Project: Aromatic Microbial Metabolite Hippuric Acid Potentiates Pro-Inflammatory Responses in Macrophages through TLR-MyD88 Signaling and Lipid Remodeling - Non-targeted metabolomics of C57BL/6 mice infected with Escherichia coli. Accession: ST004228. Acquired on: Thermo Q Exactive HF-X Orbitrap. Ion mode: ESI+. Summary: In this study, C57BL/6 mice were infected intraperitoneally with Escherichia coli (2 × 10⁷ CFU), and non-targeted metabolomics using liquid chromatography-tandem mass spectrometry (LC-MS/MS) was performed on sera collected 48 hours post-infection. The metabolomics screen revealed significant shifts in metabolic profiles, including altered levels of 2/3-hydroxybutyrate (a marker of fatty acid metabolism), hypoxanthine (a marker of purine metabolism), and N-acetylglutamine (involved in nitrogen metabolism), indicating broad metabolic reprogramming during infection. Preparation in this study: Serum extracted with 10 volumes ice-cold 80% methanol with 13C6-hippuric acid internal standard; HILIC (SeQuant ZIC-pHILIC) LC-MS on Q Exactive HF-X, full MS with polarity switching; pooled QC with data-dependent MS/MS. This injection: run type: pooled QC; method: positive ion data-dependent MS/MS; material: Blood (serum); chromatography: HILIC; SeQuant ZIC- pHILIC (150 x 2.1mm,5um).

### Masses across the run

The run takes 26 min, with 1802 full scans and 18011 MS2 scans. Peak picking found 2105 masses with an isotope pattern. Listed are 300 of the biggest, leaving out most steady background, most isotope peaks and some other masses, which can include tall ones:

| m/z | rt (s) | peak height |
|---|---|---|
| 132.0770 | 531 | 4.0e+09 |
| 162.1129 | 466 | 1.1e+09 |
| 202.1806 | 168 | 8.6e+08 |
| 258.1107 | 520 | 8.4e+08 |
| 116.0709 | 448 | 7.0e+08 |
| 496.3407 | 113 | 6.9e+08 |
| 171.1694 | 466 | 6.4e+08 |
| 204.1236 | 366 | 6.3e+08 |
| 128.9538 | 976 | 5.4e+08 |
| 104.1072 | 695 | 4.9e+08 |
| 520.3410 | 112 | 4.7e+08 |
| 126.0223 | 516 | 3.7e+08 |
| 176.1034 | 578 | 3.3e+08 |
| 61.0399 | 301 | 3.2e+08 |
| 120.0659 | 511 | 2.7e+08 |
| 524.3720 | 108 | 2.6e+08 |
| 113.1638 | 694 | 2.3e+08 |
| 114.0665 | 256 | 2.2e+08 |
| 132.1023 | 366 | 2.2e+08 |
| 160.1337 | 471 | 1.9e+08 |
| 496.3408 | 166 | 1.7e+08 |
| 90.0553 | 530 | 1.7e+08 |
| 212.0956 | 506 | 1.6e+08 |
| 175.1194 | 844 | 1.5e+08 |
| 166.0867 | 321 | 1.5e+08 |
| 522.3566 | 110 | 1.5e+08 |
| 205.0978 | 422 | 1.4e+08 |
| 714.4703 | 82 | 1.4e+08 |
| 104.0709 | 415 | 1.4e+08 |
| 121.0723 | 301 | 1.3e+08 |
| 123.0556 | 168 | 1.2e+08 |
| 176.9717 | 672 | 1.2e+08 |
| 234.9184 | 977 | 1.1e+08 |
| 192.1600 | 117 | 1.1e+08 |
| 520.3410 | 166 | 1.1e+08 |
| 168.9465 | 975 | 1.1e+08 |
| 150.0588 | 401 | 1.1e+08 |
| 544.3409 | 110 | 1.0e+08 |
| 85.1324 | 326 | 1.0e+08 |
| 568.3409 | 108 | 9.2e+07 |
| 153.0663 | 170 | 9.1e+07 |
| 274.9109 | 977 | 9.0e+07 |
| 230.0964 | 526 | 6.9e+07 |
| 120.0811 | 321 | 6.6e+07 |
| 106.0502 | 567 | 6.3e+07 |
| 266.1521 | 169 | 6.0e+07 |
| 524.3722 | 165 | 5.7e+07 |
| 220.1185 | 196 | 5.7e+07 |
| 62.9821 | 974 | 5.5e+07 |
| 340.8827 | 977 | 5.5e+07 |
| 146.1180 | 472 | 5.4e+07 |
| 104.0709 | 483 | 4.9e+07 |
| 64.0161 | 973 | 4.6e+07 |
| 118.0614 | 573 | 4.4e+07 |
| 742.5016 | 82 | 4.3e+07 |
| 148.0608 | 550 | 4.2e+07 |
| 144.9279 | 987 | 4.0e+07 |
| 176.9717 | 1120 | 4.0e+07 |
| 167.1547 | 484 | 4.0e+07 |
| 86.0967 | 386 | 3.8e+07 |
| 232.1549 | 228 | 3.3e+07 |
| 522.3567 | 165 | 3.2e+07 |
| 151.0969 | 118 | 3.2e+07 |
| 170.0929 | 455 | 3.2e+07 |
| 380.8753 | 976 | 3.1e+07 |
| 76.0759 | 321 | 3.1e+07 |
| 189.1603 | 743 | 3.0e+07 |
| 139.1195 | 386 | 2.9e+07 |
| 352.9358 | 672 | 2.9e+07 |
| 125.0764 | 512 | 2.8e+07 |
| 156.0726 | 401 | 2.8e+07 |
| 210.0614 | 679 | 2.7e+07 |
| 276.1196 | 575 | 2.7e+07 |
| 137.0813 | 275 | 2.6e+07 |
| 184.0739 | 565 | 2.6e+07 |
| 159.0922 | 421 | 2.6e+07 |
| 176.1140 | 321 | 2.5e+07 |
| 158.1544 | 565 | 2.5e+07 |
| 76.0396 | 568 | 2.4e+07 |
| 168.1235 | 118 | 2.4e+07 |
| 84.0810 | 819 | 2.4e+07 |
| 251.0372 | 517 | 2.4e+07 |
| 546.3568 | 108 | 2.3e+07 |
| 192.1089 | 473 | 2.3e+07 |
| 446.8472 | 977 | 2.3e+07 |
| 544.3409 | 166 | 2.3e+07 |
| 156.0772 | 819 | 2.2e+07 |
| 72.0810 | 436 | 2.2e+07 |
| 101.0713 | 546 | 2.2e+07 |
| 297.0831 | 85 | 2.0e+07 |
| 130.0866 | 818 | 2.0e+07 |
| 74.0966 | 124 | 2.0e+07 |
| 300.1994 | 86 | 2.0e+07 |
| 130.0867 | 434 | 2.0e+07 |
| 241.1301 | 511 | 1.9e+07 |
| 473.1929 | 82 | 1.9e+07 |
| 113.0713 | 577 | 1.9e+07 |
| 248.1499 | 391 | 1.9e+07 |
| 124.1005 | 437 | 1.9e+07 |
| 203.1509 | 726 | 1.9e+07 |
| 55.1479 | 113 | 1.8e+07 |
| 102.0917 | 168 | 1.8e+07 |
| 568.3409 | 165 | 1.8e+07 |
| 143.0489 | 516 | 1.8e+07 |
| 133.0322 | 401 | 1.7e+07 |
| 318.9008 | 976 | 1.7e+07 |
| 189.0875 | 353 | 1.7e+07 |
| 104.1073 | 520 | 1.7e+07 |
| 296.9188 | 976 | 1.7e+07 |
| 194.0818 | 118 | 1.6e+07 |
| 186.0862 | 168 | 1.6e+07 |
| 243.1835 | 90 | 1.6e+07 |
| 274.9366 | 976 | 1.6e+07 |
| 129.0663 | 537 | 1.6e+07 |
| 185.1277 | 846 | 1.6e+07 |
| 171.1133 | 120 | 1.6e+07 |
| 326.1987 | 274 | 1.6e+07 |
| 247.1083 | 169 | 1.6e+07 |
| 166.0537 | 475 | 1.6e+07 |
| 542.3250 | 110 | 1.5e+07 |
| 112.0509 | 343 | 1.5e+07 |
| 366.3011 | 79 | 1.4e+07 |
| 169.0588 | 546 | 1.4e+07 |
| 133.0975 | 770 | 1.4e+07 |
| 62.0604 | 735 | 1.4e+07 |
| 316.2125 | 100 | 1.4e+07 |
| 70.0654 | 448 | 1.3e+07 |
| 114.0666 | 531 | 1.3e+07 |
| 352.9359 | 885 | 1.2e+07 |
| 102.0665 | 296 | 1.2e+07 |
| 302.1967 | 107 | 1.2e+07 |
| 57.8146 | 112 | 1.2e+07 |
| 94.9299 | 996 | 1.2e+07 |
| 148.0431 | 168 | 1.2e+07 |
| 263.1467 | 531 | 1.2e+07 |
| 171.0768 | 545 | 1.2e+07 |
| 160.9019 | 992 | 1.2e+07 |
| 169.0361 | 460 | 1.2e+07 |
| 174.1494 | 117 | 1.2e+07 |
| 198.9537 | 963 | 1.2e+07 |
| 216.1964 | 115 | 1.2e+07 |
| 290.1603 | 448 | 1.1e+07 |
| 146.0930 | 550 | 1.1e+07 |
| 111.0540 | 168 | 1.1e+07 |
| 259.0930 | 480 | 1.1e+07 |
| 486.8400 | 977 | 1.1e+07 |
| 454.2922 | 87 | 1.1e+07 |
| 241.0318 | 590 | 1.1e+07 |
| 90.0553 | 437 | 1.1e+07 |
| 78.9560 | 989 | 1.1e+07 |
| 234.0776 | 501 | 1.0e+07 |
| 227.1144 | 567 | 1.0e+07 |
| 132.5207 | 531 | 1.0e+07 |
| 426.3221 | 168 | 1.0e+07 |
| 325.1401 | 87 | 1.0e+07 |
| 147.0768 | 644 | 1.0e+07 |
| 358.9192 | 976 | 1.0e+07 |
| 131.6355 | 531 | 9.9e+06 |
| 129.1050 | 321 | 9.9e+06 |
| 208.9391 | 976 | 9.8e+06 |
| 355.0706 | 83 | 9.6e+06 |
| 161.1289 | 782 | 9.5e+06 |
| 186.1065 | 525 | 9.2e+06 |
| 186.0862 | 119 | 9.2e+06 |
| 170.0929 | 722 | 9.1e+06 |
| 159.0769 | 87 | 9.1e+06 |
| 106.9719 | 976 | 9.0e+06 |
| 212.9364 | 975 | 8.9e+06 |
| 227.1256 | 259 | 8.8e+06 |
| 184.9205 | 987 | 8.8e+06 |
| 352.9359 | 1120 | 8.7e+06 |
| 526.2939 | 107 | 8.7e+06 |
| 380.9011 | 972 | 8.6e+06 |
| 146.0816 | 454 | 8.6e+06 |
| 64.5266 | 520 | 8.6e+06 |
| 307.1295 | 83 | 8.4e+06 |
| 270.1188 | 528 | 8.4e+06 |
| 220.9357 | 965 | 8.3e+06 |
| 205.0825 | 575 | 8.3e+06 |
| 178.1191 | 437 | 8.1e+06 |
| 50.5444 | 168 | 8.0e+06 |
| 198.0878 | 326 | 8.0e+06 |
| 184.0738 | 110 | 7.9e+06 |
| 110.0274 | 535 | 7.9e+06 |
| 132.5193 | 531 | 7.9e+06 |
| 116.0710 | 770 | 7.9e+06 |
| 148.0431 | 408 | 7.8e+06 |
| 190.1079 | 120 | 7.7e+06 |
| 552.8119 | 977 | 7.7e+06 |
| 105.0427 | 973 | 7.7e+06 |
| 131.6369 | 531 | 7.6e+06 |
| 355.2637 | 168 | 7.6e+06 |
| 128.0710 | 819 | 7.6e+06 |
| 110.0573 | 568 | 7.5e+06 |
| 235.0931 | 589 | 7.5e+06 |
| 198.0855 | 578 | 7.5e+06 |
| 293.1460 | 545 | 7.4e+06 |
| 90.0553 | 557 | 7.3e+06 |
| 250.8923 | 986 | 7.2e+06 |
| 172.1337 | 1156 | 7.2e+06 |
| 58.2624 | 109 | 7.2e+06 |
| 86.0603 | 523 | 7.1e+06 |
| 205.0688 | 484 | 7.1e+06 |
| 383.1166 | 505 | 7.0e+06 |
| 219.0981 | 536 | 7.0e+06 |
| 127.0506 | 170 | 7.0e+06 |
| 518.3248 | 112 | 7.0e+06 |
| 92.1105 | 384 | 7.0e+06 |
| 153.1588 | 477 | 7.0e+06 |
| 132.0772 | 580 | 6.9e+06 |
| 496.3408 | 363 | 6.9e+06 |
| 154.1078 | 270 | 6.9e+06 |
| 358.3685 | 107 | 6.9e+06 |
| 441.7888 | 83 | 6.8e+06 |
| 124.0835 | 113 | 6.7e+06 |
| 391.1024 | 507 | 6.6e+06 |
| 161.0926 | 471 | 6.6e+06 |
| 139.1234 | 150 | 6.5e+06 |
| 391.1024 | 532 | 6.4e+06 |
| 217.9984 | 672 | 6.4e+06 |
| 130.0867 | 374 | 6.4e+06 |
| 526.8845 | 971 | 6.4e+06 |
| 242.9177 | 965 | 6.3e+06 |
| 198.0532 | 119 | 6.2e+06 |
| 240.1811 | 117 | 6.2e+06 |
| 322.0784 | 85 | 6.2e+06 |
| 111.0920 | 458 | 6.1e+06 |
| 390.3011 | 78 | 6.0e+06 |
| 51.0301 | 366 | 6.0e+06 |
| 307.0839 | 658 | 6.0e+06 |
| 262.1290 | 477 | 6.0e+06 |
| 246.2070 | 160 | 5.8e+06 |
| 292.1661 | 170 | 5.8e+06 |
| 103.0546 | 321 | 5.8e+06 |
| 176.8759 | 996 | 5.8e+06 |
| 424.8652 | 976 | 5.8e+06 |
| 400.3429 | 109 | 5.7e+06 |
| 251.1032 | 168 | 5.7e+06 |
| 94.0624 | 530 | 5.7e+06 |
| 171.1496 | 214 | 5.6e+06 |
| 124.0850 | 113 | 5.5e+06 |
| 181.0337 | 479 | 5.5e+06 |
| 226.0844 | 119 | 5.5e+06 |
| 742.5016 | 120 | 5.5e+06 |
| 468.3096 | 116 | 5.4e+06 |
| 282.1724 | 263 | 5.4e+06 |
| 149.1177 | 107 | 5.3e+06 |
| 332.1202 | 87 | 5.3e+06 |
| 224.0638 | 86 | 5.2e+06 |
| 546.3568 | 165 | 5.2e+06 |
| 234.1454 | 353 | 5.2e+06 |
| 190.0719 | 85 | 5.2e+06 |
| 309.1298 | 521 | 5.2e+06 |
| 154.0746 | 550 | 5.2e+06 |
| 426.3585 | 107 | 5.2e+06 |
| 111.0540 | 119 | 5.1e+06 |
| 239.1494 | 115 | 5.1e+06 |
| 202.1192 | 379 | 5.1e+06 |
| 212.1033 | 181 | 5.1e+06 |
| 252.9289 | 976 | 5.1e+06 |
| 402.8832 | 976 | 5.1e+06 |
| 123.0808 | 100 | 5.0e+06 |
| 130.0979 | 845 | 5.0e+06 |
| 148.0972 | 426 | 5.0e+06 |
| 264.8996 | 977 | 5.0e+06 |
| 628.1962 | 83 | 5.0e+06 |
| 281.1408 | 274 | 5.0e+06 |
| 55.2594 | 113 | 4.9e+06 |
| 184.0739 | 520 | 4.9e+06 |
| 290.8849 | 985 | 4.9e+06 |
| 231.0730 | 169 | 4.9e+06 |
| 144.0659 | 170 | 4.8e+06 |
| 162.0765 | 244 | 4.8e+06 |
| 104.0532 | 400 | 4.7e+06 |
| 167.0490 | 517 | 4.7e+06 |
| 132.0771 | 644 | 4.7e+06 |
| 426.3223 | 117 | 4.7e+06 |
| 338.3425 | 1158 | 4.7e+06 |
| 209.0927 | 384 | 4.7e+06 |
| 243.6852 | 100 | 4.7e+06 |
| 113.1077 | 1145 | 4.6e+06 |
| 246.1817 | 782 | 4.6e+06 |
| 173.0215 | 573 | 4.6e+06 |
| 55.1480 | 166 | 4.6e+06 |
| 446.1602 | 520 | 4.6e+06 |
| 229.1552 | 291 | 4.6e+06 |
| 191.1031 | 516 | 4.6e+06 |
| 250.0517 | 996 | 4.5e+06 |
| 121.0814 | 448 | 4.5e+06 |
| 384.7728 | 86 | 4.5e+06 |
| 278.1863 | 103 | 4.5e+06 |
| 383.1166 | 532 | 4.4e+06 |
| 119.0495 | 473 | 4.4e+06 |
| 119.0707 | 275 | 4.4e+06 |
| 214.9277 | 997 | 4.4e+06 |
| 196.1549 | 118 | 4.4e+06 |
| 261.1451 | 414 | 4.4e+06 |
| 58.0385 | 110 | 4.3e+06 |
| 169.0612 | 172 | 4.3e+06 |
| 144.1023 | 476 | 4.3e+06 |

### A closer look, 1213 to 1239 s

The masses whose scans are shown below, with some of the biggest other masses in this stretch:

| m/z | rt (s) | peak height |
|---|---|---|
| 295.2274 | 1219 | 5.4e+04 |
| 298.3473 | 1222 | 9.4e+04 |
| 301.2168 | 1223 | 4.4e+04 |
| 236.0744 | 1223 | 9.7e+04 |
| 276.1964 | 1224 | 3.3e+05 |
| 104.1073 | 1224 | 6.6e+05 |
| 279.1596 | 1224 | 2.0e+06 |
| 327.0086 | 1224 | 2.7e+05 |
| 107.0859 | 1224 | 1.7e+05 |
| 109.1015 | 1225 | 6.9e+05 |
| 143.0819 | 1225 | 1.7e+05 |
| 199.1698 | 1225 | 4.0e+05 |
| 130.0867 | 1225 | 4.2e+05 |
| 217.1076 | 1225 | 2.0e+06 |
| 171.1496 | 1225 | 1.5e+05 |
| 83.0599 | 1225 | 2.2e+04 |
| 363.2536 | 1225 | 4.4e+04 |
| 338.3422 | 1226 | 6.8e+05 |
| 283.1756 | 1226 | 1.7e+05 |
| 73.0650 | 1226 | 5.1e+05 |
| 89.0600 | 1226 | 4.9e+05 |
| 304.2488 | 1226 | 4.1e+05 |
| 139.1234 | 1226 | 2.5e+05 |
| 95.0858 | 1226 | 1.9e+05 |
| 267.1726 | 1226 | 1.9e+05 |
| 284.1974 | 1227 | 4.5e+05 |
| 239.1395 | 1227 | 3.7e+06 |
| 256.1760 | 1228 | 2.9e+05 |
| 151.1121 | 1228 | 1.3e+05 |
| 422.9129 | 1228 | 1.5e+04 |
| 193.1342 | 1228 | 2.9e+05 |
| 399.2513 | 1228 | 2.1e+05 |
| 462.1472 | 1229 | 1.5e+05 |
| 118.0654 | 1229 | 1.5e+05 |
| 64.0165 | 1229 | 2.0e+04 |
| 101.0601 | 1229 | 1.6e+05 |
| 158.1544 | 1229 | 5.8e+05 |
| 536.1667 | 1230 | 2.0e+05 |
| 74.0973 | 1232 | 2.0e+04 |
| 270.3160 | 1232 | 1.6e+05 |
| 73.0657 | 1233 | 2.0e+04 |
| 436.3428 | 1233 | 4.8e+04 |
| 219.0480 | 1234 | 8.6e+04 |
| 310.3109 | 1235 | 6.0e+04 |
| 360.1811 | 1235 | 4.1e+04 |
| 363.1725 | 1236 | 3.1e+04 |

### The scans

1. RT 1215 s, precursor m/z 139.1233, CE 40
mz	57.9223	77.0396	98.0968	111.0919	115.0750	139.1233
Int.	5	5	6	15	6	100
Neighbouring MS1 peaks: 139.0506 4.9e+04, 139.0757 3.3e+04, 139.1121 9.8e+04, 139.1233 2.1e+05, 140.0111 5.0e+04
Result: Composition C8H15N2+; not identified further. Estimated probability 0.98.
Assigned peaks:
- m/z 139.1233 C8H15N2+ precursor
- m/z 111.0919 C6H11N2+
- m/z 98.0968 C6H12N+

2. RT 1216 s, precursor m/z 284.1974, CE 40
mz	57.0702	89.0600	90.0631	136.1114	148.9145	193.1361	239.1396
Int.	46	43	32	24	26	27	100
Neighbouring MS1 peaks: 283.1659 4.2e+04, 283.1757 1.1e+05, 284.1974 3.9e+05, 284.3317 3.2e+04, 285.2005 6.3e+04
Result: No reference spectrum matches. Tentative formulas, best first: C14H26N3O3+ 0.48. Neutral losses: C2H7N to 239.1396. Low-mass fragments fit 89.0600 C4H9O2+, 57.0702 C4H9+.

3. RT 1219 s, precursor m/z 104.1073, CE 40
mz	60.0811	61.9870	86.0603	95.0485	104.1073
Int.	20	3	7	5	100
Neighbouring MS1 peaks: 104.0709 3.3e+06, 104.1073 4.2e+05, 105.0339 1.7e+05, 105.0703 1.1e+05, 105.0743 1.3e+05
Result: Composition C5H14NO+; not identified further. Estimated probability 1.00.
Assigned peaks:
- m/z 104.1073 C5H14NO+ precursor
- m/z 60.0811 C3H10N+

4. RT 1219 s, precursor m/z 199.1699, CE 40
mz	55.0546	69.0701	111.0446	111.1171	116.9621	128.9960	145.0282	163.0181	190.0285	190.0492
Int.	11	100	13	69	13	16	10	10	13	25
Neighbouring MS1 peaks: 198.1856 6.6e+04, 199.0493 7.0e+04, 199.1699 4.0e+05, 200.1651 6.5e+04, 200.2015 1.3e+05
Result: Composition C12H23O2+; not identified further. Estimated probability 1.00.
Assigned peaks:
- m/z 111.1171 C8H15+
- m/z 69.0701 C5H9+
- m/z 55.0546 C4H7+

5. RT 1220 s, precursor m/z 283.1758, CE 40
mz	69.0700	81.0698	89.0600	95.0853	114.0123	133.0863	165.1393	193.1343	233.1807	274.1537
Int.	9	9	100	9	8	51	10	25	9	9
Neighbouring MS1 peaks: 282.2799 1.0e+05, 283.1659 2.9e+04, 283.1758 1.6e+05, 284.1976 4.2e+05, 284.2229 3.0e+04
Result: Tentatively Hexaethylene glycol, OCCOCCOCCOCCOCCOCCO (C12H26O7, [M+H]+). Estimated probability 0.66. Likely class: Organooxygen compounds.
Structure candidates for C12H26O7 [M+H]+, most likely first:
- Hexaethylene glycol, OCCOCCOCCOCCOCCOCCO (0.66)
- COC(COCCOCCOCCOCCO)OC (0.04)
- other (0.30)
Assigned peaks:
- m/z 133.0863 C6H13O3+
- m/z 95.0853 C7H11+
- m/z 89.0600 C4H9O2+
- m/z 81.0698 C6H9+
- m/z 69.0700 C5H9+

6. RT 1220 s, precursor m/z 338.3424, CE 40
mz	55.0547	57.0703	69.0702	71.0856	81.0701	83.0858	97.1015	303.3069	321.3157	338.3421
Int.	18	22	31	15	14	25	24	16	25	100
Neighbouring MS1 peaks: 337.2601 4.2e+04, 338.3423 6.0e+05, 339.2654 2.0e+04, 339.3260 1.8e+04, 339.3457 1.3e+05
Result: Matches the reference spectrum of FA 22:1 amide: C22H43NO, ion [M+H]+. Double-bond position and branching are not determined.
Assigned peaks:
- m/z 338.3421 C22H44NO+ precursor
- m/z 321.3157 C22H41O+
- m/z 97.1015 C7H13+
- m/z 83.0858 C6H11+
- m/z 81.0701 C6H9+
- m/z 71.0856 C5H11+
- m/z 69.0702 C5H9+
- m/z 57.0703 C4H9+
- m/z 55.0547 C4H7+

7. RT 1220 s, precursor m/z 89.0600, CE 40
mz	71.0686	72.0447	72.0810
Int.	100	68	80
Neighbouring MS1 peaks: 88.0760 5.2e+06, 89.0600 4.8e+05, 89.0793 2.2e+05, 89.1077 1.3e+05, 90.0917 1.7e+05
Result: Tentative composition C4H9O2+. May be an in-source fragment. The spectrum may be mixed.

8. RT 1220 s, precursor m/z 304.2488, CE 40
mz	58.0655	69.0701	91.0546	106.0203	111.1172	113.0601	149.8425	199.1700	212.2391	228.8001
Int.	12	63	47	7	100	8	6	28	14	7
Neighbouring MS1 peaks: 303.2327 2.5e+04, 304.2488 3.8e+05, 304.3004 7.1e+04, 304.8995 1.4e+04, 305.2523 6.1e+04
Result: Composition C16H34NO4+; not identified further. Estimated probability 0.99.
Assigned peaks:
- m/z 199.1700 C12H23O2+
- m/z 113.0601 C6H9O2+
- m/z 111.1172 C8H15+
- m/z 91.0546 C7H7+
- m/z 69.0701 C5H9+

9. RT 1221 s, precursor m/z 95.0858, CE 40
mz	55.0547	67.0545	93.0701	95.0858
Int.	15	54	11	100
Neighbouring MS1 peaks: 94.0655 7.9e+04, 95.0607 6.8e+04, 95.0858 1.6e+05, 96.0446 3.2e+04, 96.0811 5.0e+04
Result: Composition C7H11+; not identified further. Estimated probability 0.99.
Assigned peaks:
- m/z 95.0858 C7H11+ precursor
- m/z 67.0545 C5H7+
- m/z 55.0547 C4H7+

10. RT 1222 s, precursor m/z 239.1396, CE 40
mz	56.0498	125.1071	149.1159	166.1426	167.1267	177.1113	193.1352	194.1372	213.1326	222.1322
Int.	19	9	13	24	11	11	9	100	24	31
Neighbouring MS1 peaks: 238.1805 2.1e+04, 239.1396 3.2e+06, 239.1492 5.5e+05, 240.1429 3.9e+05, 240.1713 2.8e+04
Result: Tentative composition C12H19N2O3+. This spectrum alone may not be enough to confirm it. Some main peaks are unassigned, so the spectrum may be mixed.

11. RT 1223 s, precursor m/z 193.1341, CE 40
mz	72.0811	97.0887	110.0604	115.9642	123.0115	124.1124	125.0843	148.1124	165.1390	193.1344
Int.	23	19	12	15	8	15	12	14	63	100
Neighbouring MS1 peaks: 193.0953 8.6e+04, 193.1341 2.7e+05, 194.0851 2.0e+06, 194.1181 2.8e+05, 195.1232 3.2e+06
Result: Composition C11H17N2O+; not identified further. Estimated probability 0.94.
Assigned peaks:
- m/z 193.1344 C11H17N2O+ precursor
- m/z 165.1390 C10H17N2+
- m/z 148.1124 C10H14N+
- m/z 124.1124 C8H14N+
- m/z 110.0604 C6H8NO+
- m/z 72.0811 C4H10N+

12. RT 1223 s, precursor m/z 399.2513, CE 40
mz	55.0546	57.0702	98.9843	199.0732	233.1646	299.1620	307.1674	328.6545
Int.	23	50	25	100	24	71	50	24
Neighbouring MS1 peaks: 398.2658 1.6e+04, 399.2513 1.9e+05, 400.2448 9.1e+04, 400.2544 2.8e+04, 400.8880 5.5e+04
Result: Tentatively Tri(butoxyethyl)phosphate, CCCCOCCOP(=O)(OCCOCCCC)OCCOCCCC (C18H39O7P, [M+H]+). Estimated probability 0.61.
Structure candidates for C18H39O7P [M+H]+, most likely first:
- Tri(butoxyethyl)phosphate, CCCCOCCOP(=O)(OCCOCCCC)OCCOCCCC (0.61)
- tris[1-(2-methylpropoxy)ethyl] phosphate, CC(C)COC(C)OP(=O)(OC(C)OCC(C)C)OC(C)OCC(C)C (0.04)
- tris(4-ethoxybutyl) phosphate, CCOCCCCOP(=O)(OCCCCOCC)OCCCCOCC (0.03)
- other (0.32)
Assigned peaks:
- m/z 299.1620 C12H28O6P+
- m/z 199.0732 C6H16O5P+
- m/z 98.9843 H4O4P+
- m/z 57.0702 C4H9+
- m/z 55.0546 C4H7+

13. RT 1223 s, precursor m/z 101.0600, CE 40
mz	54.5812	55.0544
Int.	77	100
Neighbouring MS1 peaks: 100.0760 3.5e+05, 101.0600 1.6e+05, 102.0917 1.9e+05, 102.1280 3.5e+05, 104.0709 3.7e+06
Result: Ion C5H9O2+, likely [M+H]+ of C5H8O2; structure open. This scan alone may not settle the call. Estimated probability 0.73.
Assigned peaks:
- m/z 55.0544 C4H7+

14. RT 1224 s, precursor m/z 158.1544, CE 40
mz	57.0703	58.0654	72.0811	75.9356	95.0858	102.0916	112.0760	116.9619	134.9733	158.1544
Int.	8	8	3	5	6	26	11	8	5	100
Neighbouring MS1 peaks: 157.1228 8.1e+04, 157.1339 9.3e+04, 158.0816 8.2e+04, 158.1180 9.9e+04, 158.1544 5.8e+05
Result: Composition C9H20NO+; not identified further. Estimated probability 0.94.
Assigned peaks:
- m/z 158.1544 C9H20NO+ precursor
- m/z 102.0916 C5H12NO+
- m/z 95.0858 C7H11+
- m/z 72.0811 C4H10N+
- m/z 58.0654 C3H8N+
- m/z 57.0703 C4H9+

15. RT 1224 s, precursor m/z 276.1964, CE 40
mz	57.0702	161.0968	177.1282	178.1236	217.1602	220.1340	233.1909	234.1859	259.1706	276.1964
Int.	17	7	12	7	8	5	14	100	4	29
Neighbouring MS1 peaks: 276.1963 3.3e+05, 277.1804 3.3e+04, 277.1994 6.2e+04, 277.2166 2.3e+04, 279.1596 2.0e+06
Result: Composition C17H26NO2+; not identified further. Estimated probability 0.93.
Structure candidates for C17H25NO2 [M+H]+, most likely first:
- CC(C)(C)c1cc(C2CC(=O)N2)cc(C(C)(C)C)c1O (in silico) (0.10)
- 3-(3,5-ditert-butyl-2-hydroxyphenyl)prop-2-enamide, CC(C)(C)c1cc(C=CC(N)=O)c(O)c(C(C)(C)C)c1 (0.03)
- other (0.87)
Assigned peaks:
- m/z 276.1964 C17H26NO2+ precursor
- m/z 259.1706 C17H23O2+
- m/z 234.1859 C15H24NO+
- m/z 233.1909 C16H25O+
- m/z 220.1340 C13H18NO2+
- m/z 217.1602 C15H21O+
- m/z 178.1236 C11H16NO+
- m/z 177.1282 C12H17O+
- m/z 161.0968 C11H13O+
- m/z 57.0702 C4H9+

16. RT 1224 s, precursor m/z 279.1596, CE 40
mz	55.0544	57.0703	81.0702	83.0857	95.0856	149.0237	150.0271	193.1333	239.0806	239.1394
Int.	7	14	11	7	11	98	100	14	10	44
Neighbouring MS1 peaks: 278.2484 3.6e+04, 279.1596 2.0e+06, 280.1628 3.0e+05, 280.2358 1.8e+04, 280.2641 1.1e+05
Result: Composition C16H23O4+; not identified further. Some main peaks are unassigned, so the spectrum may be mixed.

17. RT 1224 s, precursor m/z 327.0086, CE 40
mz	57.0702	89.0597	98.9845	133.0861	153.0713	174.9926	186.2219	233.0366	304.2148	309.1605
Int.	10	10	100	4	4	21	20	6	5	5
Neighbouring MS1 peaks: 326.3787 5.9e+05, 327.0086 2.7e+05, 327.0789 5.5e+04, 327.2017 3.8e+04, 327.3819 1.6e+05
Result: Composition C9H19Cl3O4P+; not identified further. Estimated probability 0.98. Likely class: Organic phosphoric acids and derivatives.
Structure candidates for C9H18Cl3O4P [M+H]+, most likely first:
- Tris(1-chloro-2-propyl)phosphate, CC(CCl)OP(=O)(OC(C)CCl)OC(C)CCl (0.28)
- bis(1-chloropropan-2-yl) 2-chloropropyl phosphate, CC(Cl)COP(=O)(OC(C)CCl)OC(C)CCl (0.05)
- Tris(2-chloropropyl) phosphate, CC(Cl)COP(=O)(OCC(C)Cl)OCC(C)Cl (0.04)
- other (0.63)
Assigned peaks:
- m/z 57.0702 C4H9+

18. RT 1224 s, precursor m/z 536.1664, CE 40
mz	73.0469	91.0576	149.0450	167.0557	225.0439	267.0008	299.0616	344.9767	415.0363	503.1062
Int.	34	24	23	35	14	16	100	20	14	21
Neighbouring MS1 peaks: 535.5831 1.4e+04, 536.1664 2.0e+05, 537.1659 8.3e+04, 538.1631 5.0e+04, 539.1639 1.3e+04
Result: Reads as siloxane background ion. Estimated probability 0.95.

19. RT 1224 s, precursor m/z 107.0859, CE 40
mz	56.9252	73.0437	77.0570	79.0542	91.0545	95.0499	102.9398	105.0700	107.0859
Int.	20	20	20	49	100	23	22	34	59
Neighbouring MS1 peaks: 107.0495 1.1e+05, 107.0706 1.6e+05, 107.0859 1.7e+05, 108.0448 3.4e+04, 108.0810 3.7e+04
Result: Composition C8H11+; not identified further. Estimated probability 1.00.
Structure candidates for C8H12O [M+H-H2O]+, most likely first:
- 2,5-dimethylcyclohexa-2,4-dien-1-ol, CC1=CC=C(C)C(O)C1 (0.07)
- 1,5-dimethylcyclohexa-2,4-dien-1-ol, CC1=CC=CC(C)(O)C1 (0.06)
- 1,4-dimethylcyclohexa-2,4-dien-1-ol, CC1=CCC(C)(O)C=C1 (0.05)
- other (0.82)
Assigned peaks:
- m/z 107.0859 C8H11+ precursor
- m/z 91.0545 C7H7+
- m/z 79.0542 C6H7+

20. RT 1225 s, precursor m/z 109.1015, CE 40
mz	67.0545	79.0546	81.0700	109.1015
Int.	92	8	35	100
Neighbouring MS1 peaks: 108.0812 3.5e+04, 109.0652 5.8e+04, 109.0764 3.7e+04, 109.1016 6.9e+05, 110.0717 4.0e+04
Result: Composition C8H13+; not identified further. Estimated probability 1.00.
Assigned peaks:
- m/z 109.1015 C8H13+ precursor
- m/z 81.0700 C6H9+
- m/z 79.0546 C6H7+
- m/z 67.0545 C5H7+

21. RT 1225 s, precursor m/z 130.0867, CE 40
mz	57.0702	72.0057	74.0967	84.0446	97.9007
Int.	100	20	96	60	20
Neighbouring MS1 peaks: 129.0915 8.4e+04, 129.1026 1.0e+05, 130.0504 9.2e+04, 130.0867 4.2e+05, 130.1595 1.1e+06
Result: Ion C6H12NO2+, likely [M+H]+ of C6H11NO2; structure open. Estimated probability 0.94.
Structure candidates for C6H11NO2 [M+H]+, most likely first:
- Pipecolic acid, O=C(O)C1CCCCN1 (0.37)
- N-(2-methylpropyl)-2-oxoacetamide, CC(C)CNC(=O)C=O (0.04)
- other (0.59)
Assigned peaks:
- m/z 84.0446 C4H6NO+
- m/z 74.0967 C4H12N+
- m/z 57.0702 C4H9+

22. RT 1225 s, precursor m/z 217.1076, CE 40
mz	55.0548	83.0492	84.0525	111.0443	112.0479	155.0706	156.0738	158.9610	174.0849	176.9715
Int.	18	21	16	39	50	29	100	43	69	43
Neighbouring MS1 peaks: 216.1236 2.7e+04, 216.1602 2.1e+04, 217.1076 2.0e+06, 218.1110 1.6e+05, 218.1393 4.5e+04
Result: Composition C10H17O5+; not identified further. Another ion of the same compound would help confirm this. Some main peaks are unassigned, so the spectrum may be mixed.

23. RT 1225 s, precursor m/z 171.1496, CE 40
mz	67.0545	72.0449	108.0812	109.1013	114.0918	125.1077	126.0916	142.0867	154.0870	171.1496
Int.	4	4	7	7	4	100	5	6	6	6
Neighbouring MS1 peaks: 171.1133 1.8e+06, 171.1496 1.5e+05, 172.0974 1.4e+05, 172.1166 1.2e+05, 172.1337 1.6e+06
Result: Ion C9H19N2O+, likely [M+H]+ of C9H18N2O; structure open. Estimated probability 0.80. The spectrum may be mixed.
Assigned peaks:
- m/z 171.1496 C9H19N2O+ precursor
- m/z 126.0916 C7H12NO+
- m/z 125.1077 C7H13N2+
- m/z 114.0918 C6H12NO+
- m/z 109.1013 C8H13+
- m/z 108.0812 C7H10N+

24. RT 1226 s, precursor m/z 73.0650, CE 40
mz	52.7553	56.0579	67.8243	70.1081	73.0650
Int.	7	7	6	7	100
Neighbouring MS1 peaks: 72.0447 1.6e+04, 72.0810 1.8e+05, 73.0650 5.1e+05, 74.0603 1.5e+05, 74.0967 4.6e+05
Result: Composition C4H9O+; not identified further. Another ion of the same compound would help confirm this.

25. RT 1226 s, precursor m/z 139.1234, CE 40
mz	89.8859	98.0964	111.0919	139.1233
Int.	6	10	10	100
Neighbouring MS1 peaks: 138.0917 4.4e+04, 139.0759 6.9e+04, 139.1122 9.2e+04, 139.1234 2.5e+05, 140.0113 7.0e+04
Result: Composition C8H15N2+; not identified further. Estimated probability 0.99.
Assigned peaks:
- m/z 139.1233 C8H15N2+ precursor
- m/z 111.0919 C6H11N2+
- m/z 98.0964 C6H12N+

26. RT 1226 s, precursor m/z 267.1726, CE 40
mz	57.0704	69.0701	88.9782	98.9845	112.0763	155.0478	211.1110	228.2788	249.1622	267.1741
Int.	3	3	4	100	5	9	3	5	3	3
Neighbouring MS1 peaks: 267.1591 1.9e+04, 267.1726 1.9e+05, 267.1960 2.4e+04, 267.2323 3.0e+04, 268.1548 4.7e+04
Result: [M+H]+ of C12H27O4P, probably Tributyl phosphate, CCCCOP(=O)(OCCCC)OCCCC. Estimated probability 0.90.
Structure candidates for C12H27O4P [M+H]+, most likely first:
- Tributyl phosphate, CCCCOP(=O)(OCCCC)OCCCC (0.90)
- other (0.10)
Assigned peaks:
- m/z 267.1741 C12H28O4P+ precursor
- m/z 155.0478 C4H12O4P+
- m/z 98.9845 H4O4P+

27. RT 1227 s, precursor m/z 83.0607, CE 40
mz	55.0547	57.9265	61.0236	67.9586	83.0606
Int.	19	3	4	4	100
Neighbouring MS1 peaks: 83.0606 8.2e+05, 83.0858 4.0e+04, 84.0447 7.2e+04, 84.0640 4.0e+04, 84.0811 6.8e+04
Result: Composition C4H7N2+; not identified further.

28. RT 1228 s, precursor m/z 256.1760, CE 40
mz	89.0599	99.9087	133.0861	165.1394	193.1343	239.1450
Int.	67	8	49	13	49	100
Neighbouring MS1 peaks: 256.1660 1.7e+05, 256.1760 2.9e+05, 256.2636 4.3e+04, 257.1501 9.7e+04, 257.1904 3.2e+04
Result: Tentative composition C10H26NO6+. This spectrum alone may not be enough to confirm it.

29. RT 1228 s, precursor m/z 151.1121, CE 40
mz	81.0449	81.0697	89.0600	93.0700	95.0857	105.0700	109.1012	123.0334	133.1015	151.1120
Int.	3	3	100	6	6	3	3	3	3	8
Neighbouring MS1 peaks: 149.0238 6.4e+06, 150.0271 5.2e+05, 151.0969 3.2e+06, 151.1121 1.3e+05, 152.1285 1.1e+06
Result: Composition C10H15O+; not identified further. Some main peaks are unassigned, so the spectrum may be mixed. The spectrum may be mixed.

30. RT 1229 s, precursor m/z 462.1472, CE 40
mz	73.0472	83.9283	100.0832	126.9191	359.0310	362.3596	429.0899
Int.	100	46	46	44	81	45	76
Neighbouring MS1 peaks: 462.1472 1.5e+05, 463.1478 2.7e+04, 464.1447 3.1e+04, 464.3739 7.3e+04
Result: Reads as siloxane background ion. Estimated probability 0.95.

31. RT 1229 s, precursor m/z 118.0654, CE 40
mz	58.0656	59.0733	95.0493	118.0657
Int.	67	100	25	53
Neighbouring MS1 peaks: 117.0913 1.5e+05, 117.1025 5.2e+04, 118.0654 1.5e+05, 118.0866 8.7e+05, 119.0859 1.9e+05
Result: Composition C8H8N+; not identified further. The spectrum may be mixed.

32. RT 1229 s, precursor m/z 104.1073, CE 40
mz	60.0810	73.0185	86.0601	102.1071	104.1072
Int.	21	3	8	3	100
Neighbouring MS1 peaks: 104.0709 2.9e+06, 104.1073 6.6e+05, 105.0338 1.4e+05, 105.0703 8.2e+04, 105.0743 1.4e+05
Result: Composition C5H14NO+; not identified further. Estimated probability 1.00. Likely class: Organonitrogen compounds.
Assigned peaks:
- m/z 104.1072 C5H14NO+ precursor
- m/z 60.0810 C3H10N+

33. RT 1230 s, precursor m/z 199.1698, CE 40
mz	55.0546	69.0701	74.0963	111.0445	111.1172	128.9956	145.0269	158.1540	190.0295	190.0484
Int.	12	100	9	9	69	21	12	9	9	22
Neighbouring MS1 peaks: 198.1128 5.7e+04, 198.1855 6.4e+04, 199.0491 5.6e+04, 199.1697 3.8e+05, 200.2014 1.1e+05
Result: Composition C12H23O2+; not identified further. Estimated probability 1.00.
Assigned peaks:
- m/z 111.1172 C8H15+
- m/z 69.0701 C5H9+
- m/z 55.0546 C4H7+

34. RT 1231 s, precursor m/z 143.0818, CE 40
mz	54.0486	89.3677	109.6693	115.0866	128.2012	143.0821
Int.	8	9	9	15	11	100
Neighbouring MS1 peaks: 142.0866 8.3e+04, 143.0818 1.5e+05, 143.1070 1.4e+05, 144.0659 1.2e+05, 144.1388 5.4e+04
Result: Composition C6H11N2O2+; not identified further. This scan alone may not settle the call. The spectrum may be mixed.

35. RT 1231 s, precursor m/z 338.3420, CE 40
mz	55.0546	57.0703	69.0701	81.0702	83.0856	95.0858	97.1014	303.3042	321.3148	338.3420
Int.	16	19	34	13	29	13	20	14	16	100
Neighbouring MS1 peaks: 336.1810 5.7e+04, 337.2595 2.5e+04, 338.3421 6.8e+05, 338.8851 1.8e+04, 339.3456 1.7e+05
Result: Lipid FA 22:1 amide (C22H43NO, [M+H]+), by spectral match.
Assigned peaks:
- m/z 338.3420 C22H44NO+ precursor
- m/z 97.1014 C7H13+
- m/z 95.0858 C7H11+
- m/z 83.0856 C6H11+
- m/z 81.0702 C6H9+
- m/z 69.0701 C5H9+
- m/z 57.0703 C4H9+
- m/z 55.0546 C4H7+

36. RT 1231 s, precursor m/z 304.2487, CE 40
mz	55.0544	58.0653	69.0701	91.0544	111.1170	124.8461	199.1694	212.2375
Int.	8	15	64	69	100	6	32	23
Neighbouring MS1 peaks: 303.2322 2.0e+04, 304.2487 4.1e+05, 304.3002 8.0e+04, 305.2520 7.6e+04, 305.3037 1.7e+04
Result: Composition C16H34NO4+; not identified further. Estimated probability 0.99. Likely class: Carboxylic acids and derivatives.
Assigned peaks:
- m/z 212.2375 C14H30N+
- m/z 199.1694 C12H23O2+
- m/z 111.1170 C8H15+
- m/z 91.0544 C7H7+
- m/z 69.0701 C5H9+
- m/z 55.0544 C4H7+

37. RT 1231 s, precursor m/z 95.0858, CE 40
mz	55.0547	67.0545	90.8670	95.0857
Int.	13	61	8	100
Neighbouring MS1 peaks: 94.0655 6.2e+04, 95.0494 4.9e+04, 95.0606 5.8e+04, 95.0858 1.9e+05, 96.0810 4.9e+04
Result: Composition C7H11+; not identified further. Estimated probability 0.98.
Assigned peaks:
- m/z 95.0857 C7H11+ precursor
- m/z 67.0545 C5H7+
- m/z 55.0547 C4H7+

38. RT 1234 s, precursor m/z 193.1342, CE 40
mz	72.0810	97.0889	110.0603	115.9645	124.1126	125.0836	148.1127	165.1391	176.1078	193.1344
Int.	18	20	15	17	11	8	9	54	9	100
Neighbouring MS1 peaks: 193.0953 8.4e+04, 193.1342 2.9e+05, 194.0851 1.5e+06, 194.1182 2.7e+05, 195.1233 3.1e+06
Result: Composition C11H17N2O+; not identified further. Estimated probability 0.94.
Assigned peaks:
- m/z 193.1344 C11H17N2O+ precursor
- m/z 176.1078 C11H14NO+
- m/z 165.1391 C10H17N2+
- m/z 148.1127 C10H14N+
- m/z 124.1126 C8H14N+
- m/z 110.0603 C6H8NO+
- m/z 72.0810 C4H10N+

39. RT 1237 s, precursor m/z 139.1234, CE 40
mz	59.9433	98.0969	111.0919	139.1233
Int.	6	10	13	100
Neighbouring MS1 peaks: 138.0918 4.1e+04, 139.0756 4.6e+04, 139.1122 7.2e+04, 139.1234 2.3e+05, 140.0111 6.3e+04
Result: Composition C8H15N2+; not identified further. Estimated probability 0.99.
Assigned peaks:
- m/z 139.1233 C8H15N2+ precursor
- m/z 111.0919 C6H11N2+
- m/z 98.0969 C6H12N+

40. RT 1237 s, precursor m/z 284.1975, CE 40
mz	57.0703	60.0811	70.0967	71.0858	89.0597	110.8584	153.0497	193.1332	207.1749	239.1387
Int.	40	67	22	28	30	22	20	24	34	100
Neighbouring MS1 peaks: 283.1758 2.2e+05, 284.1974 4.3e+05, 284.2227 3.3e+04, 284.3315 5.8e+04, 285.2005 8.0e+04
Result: Tentative composition C14H26N3O3+.

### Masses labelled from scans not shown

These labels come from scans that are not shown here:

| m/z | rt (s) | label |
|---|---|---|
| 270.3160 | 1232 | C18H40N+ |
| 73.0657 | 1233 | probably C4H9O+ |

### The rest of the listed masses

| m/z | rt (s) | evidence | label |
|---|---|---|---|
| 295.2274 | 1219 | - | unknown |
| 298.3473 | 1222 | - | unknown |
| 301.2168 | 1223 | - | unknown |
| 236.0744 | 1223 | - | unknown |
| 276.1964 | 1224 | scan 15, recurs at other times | C17H26NO2+ (perhaps background, or a peak's tail) |
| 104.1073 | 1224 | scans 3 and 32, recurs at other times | C5H14NO+ (perhaps background, or a peak's tail) |
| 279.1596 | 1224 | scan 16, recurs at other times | probably C16H23O4+ (the spectrum may be mixed) (perhaps background, or a peak's tail) |
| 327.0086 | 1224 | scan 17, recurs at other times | C9H19Cl3O4P+ (perhaps background, or a peak's tail) |
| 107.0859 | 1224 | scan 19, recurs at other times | C8H11+ (perhaps background, or a peak's tail) |
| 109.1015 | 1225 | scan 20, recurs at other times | C8H13+ (perhaps background, or a peak's tail) |
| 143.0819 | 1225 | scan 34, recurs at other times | probably C6H11N2O2+ (the spectrum may be mixed) (perhaps background, or a peak's tail) |
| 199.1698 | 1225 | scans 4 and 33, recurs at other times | C12H23O2+ (perhaps background, or a peak's tail) |
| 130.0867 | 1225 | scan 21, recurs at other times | probably C6H11NO2 [M+H]+ (perhaps background, or a peak's tail) |
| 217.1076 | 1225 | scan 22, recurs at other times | probably C10H17O5+ (the spectrum may be mixed) (perhaps background, or a peak's tail) |
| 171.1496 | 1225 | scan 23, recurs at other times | probably C9H18N2O [M+H]+ (the spectrum may be mixed) (perhaps background, or a peak's tail) |
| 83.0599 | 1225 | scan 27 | probably C4H7N2+ |
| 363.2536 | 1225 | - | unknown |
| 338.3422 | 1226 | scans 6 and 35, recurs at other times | putatively FA 22:1 amide, C22H43NO [M+H]+, usually a lab contaminant (perhaps background, or a peak's tail) |
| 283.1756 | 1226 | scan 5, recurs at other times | tentatively Hexaethylene glycol, C12H26O7 [M+H]+, usually a lab contaminant (perhaps background, or a peak's tail) |
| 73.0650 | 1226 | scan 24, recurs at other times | probably C4H9O+ (perhaps background, or a peak's tail) |
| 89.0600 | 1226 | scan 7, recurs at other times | tentatively C4H9O2+ (the spectrum may be mixed) (perhaps background, or a peak's tail) |
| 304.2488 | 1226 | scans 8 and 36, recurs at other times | C16H34NO4+ (perhaps background, or a peak's tail) |
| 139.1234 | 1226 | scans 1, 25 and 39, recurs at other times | C8H15N2+ (perhaps background, or a peak's tail) |
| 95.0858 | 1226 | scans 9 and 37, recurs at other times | C7H11+ (perhaps background, or a peak's tail) |
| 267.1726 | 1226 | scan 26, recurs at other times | likely Tributyl phosphate, C12H27O4P [M+H]+, usually a lab contaminant (perhaps background, or a peak's tail) |
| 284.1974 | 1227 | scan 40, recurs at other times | tentatively C14H26N3O3+ (perhaps background, or a peak's tail) |
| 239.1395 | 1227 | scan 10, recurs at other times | tentatively C12H19N2O3+ (the spectrum may be mixed) (perhaps background, or a peak's tail) |
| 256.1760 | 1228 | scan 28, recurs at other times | tentatively C10H26NO6+ (perhaps background, or a peak's tail) |
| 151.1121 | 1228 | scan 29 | probably C10H15O+ (the spectrum may be mixed) |
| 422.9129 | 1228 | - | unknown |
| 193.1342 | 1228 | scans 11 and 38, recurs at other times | C11H17N2O+ (perhaps background, or a peak's tail) |
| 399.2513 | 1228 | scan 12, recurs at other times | tentatively Tri(butoxyethyl)phosphate, C18H39O7P [M+H]+, usually a lab contaminant (perhaps background, or a peak's tail) |
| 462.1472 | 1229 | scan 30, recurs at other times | probably a siloxane background ion (perhaps background, or a peak's tail) |
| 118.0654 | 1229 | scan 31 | probably C8H8N+ (the spectrum may be mixed) |
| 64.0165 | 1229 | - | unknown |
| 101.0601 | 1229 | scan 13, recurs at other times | probably C5H8O2 [M+H]+ (perhaps background, or a peak's tail) |
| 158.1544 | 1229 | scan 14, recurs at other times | C9H20NO+ (perhaps background, or a peak's tail) |
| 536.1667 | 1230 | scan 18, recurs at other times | probably a siloxane background ion (perhaps background, or a peak's tail) |
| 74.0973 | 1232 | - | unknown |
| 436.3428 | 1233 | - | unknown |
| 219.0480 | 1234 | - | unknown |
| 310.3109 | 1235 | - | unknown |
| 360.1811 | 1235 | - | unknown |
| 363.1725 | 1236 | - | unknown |